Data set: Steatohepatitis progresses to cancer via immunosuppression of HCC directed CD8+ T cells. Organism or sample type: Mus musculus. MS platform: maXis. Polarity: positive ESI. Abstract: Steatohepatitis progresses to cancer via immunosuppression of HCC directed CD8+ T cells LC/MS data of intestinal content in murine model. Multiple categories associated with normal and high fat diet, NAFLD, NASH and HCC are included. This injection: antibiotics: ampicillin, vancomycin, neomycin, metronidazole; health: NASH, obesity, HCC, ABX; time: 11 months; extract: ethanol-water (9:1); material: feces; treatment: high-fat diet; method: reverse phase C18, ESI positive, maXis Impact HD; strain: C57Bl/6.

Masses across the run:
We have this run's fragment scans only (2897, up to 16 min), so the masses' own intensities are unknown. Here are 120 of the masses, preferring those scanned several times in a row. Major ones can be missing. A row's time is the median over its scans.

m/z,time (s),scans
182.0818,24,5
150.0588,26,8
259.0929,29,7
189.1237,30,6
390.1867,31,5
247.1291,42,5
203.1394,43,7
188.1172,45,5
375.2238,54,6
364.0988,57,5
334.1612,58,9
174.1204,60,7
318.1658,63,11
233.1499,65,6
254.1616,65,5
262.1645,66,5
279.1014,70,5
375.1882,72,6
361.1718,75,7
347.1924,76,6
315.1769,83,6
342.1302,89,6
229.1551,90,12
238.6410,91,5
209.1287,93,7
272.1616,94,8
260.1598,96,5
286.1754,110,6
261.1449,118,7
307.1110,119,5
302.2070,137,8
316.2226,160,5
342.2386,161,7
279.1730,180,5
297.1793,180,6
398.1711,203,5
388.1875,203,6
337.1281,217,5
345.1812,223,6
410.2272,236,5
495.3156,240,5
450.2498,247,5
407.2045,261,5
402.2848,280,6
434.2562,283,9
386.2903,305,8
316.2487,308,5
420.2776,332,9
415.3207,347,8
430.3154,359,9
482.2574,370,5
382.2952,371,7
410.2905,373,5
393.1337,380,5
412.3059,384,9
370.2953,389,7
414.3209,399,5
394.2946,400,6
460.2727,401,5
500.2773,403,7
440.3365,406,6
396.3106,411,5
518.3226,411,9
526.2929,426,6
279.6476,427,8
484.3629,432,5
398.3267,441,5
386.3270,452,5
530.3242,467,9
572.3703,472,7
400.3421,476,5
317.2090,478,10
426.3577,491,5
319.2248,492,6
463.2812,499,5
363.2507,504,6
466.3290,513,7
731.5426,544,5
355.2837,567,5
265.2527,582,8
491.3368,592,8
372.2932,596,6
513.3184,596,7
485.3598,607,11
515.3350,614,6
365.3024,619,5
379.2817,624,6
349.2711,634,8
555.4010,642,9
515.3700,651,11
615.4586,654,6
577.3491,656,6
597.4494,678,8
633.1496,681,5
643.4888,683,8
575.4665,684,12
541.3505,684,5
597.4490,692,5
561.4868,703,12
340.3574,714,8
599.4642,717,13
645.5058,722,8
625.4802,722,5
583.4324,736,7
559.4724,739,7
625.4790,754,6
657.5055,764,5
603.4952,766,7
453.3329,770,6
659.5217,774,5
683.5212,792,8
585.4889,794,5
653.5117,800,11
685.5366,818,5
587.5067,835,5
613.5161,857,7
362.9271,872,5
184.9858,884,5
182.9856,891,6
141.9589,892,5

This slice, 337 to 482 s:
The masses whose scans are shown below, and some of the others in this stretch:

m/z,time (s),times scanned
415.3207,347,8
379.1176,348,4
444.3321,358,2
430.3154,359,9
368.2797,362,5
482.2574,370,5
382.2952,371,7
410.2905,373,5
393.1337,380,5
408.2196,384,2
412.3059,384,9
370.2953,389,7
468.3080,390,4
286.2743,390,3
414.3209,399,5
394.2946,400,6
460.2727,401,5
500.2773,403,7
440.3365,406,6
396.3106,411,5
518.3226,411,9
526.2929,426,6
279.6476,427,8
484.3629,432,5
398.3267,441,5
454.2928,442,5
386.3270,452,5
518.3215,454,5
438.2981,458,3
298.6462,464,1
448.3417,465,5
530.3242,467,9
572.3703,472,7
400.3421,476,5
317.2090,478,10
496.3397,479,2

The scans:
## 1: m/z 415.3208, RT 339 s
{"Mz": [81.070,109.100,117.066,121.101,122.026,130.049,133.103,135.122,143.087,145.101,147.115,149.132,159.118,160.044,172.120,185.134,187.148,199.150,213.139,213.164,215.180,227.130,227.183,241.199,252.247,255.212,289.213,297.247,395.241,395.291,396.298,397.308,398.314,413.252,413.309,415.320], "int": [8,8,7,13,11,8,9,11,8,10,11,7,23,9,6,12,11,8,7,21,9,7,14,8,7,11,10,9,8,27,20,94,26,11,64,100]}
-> Composition C27H43O3+; not identified further.

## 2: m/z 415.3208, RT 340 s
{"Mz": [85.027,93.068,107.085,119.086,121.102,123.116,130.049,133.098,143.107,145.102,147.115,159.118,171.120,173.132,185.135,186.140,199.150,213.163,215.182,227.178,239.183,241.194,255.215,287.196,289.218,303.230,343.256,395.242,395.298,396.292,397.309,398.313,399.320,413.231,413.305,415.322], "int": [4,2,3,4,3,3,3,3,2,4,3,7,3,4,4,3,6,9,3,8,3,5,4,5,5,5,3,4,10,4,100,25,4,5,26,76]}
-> C27H43O3+; most likely C27H42O3 as [M+H]+. No structure assigned. This scan alone may not settle the call.
Fragment ions:
- m/z 213.163 C16H21+
- m/z 397.309 C27H41O2+ (H2O lost)
- m/z 415.322 C27H43O3+ precursor

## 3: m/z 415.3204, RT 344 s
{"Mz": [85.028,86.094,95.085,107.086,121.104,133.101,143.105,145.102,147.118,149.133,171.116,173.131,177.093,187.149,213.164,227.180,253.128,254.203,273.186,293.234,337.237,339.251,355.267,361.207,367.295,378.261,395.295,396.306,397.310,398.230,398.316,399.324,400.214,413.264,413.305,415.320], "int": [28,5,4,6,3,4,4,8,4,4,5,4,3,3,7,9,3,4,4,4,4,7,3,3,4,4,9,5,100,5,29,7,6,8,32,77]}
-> C27H43O3+; most likely C27H42O3 as [M+H]+. No structure assigned. Class: Steroids and steroid derivatives.
Fragment ions:
- m/z 85.028 C4H5O2+
- m/z 107.086 C8H11+
- m/z 133.101 C10H13+
- m/z 145.102 C11H13+
- m/z 149.133 C11H17+
- m/z 213.164 C16H21+
- m/z 227.180 C17H23+
- m/z 397.310 C27H41O2+ (H2O lost)
- m/z 415.320 C27H43O3+ precursor

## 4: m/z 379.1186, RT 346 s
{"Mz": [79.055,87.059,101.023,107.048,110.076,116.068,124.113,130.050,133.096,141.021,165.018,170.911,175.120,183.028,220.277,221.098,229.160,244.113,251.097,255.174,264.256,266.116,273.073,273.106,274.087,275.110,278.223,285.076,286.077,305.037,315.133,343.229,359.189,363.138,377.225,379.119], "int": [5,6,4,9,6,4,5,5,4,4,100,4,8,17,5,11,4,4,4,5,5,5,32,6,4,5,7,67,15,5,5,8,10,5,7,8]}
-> Formula candidates: C17H22F3O4S+ 0.98. The first would be C17H21F3O4S as [M+H]+. Assuming C17H22F3O4S+: fragments: 273.073 C13H12F3O3+, 229.160 C13H22FO2+, 221.098 C10H15F2O3+, 141.021 C3H9O4S+, 101.023 C4H5O3+. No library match.

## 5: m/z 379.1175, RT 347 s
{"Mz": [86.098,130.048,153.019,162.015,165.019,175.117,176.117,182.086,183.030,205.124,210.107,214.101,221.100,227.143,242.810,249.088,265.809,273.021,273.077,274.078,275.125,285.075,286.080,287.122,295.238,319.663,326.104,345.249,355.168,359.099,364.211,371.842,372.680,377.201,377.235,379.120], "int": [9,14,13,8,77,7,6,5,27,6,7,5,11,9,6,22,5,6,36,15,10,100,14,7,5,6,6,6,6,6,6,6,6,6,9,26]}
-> Ion formula probably C22H19O6+.
Fragment ions:
- m/z 165.019 C8H5O4+
- m/z 183.030 C8H7O5+
- m/z 285.075 C16H13O5+ (C6H6O lost)
- m/z 379.120 C22H19O6+ precursor

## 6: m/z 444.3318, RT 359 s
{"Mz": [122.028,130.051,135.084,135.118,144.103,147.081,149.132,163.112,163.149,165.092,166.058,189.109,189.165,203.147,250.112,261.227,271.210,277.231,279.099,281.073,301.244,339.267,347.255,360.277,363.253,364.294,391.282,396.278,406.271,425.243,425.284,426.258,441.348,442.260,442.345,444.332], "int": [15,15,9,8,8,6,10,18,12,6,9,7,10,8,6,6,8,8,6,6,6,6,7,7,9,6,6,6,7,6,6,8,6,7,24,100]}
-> Ion formula probably C24H46NO6+. Another ion of the same compound would help confirm this.

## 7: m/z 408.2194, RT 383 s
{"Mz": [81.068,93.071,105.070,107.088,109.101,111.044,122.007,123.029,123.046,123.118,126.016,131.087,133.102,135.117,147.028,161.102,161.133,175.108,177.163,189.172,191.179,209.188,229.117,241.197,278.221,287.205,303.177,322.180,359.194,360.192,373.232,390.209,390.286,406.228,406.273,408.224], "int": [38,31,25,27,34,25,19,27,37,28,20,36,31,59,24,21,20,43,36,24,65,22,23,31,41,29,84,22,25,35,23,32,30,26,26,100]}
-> Neutral losses: H2O to 390.209. Low-mass fragments fit 161.133 C12H17+, 135.117 C10H15+, 111.044 C6H7O2+, 105.070 C8H9+. No formula scored well. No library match.

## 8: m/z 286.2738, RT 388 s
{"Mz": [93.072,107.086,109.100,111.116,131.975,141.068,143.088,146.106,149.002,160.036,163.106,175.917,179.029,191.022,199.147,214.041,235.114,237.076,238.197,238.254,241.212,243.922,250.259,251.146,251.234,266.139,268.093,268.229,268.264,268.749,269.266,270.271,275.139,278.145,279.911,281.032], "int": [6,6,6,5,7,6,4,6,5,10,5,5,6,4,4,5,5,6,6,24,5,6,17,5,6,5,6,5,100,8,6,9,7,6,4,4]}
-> C17H36NO2+; most likely C17H35NO2 as [M+H]+. No structure assigned.
Fragment ions:
- m/z 107.086 C8H11+
- m/z 109.100 C8H13+
- m/z 111.116 C8H15+
- m/z 238.254 C16H32N+ (CH4O2 lost)
- m/z 268.264 C17H34NO+ (H2O lost)

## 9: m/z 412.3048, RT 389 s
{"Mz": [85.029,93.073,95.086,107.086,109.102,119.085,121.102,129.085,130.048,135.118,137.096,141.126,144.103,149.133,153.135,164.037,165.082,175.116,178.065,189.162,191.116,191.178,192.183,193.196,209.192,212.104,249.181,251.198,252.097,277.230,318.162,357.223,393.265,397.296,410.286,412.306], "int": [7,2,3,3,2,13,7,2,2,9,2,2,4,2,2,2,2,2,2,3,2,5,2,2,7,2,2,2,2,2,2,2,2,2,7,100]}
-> Lipid: CAR 16:2;O (C23H41NO5, [M+H]+).
Fragment ions:
- m/z 85.029 C4H5O2+
- m/z 95.086 C7H11+
- m/z 107.086 C8H11+
- m/z 109.102 C8H13+
- m/z 119.085 C9H11+
- m/z 121.102 C9H13+
- m/z 137.096 C9H13O+
- m/z 144.103 C7H14NO2+
- m/z 149.133 C11H17+
- m/z 212.104 C11H16O4+•
- m/z 412.306 C23H42NO5+ precursor

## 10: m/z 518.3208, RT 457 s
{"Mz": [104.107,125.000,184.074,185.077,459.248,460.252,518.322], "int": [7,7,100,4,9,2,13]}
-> Composition C24H50NNaO7P+; not identified further.
Fragment ions:
- m/z 104.107 C5H14NO+
- m/z 459.248 C21H41NaO7P+ (C3H9N lost)
- m/z 518.322 C24H50NNaO7P+ precursor

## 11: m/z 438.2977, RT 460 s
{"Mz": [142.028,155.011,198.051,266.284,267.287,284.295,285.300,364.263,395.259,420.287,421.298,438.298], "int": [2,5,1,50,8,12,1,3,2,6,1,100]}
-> [M+H]+ of LPE O-16:1, C21H44NO6P.
Fragment ions:
- m/z 155.011 C3H8O5P+
- m/z 266.284 C18H36N+
- m/z 284.295 C18H38NO+
- m/z 420.287 C21H43NO5P+ (H2O lost)
- m/z 438.298 C21H45NO6P+ precursor

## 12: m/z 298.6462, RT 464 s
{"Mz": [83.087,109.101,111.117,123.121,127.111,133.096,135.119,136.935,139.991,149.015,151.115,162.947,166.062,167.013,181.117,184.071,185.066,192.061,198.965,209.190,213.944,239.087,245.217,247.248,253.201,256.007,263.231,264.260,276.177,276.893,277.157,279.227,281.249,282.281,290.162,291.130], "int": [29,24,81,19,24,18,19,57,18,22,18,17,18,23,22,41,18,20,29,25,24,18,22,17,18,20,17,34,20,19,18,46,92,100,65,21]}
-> No formula scored well. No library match.

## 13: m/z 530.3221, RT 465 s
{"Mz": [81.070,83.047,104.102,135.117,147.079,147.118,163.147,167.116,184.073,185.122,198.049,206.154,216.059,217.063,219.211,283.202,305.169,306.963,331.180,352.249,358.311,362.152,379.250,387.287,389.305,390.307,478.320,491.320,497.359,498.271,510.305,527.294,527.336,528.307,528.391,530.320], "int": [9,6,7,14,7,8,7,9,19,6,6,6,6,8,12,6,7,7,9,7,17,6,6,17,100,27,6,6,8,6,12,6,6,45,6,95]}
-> The ion is best explained as C27H49NO7P+.
Fragment ions:
- m/z 81.070 C6H9+
- m/z 135.117 C10H15+
- m/z 184.073 C5H15NO4P+
- m/z 206.154 C13H20NO+
- m/z 217.063 C9H14O4P+
- m/z 219.211 C16H27+
- m/z 352.249 C20H34NO4+
- m/z 358.311 C24H40NO+
- m/z 389.305 C25H41O3+
- m/z 530.320 C27H49NO7P+ precursor

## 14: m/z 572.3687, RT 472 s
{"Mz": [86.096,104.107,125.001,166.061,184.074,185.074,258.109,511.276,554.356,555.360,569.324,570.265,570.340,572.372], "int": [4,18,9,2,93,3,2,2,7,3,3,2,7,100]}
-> Lipid: LPC 22:4 (C30H54NO7P, [M+H]+).
Fragment ions:
- m/z 86.096 C5H12N+
- m/z 104.107 C5H14NO+
- m/z 125.001 C2H6O4P+
- m/z 184.074 C5H15NO4P+
- m/z 572.372 C30H55NO7P+ precursor

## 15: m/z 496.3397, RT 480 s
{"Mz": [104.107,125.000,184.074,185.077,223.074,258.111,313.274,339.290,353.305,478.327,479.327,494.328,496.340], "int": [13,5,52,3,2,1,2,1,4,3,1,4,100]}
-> LPC 16:0, C24H50NO7P, [M+H]+; lysophosphatidylcholine by its class-specific fragments.
Fragment ions:
- m/z 104.107 C5H14NO+
- m/z 125.000 C2H6O4P+
- m/z 184.074 C5H15NO4P+
- m/z 223.074 C8H16O5P+
- m/z 353.305 C22H41O3+
- m/z 496.340 C24H51NO7P+ precursor

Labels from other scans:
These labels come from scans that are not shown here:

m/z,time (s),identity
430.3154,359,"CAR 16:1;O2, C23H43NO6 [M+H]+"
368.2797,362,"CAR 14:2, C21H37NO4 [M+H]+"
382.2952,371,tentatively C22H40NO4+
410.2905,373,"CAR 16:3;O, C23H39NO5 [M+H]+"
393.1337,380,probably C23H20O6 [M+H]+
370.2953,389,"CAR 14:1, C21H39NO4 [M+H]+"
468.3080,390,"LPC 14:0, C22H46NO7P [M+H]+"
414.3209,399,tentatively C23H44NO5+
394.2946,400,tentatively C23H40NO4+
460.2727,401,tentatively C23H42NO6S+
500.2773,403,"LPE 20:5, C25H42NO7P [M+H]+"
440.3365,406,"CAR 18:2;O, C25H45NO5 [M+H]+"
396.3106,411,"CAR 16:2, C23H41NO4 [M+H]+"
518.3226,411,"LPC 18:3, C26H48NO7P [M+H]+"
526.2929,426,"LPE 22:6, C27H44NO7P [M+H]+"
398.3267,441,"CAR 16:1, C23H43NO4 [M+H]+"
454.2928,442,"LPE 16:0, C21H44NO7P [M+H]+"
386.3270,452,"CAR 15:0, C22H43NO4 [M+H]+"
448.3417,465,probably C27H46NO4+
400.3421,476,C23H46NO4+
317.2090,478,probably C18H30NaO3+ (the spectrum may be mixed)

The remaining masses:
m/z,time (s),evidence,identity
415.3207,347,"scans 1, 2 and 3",probably C27H42O3 [M+H]+
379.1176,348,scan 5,tentatively C22H19O6+
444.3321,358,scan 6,tentatively C24H46NO6+
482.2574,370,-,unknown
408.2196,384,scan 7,unknown
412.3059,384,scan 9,"CAR 16:2;O, C23H41NO5 [M+H]+"
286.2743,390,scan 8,probably C17H35NO2 [M+H]+
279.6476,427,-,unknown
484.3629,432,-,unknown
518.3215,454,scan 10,C24H50NNaO7P+
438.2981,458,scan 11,"LPE O-16:1, C21H44NO6P [M+H]+"
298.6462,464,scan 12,unknown
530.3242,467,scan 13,C27H49NO7P+
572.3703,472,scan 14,"LPC 22:4, C30H54NO7P [M+H]+"
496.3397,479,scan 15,"LPC 16:0, C24H50NO7P [M+H]+"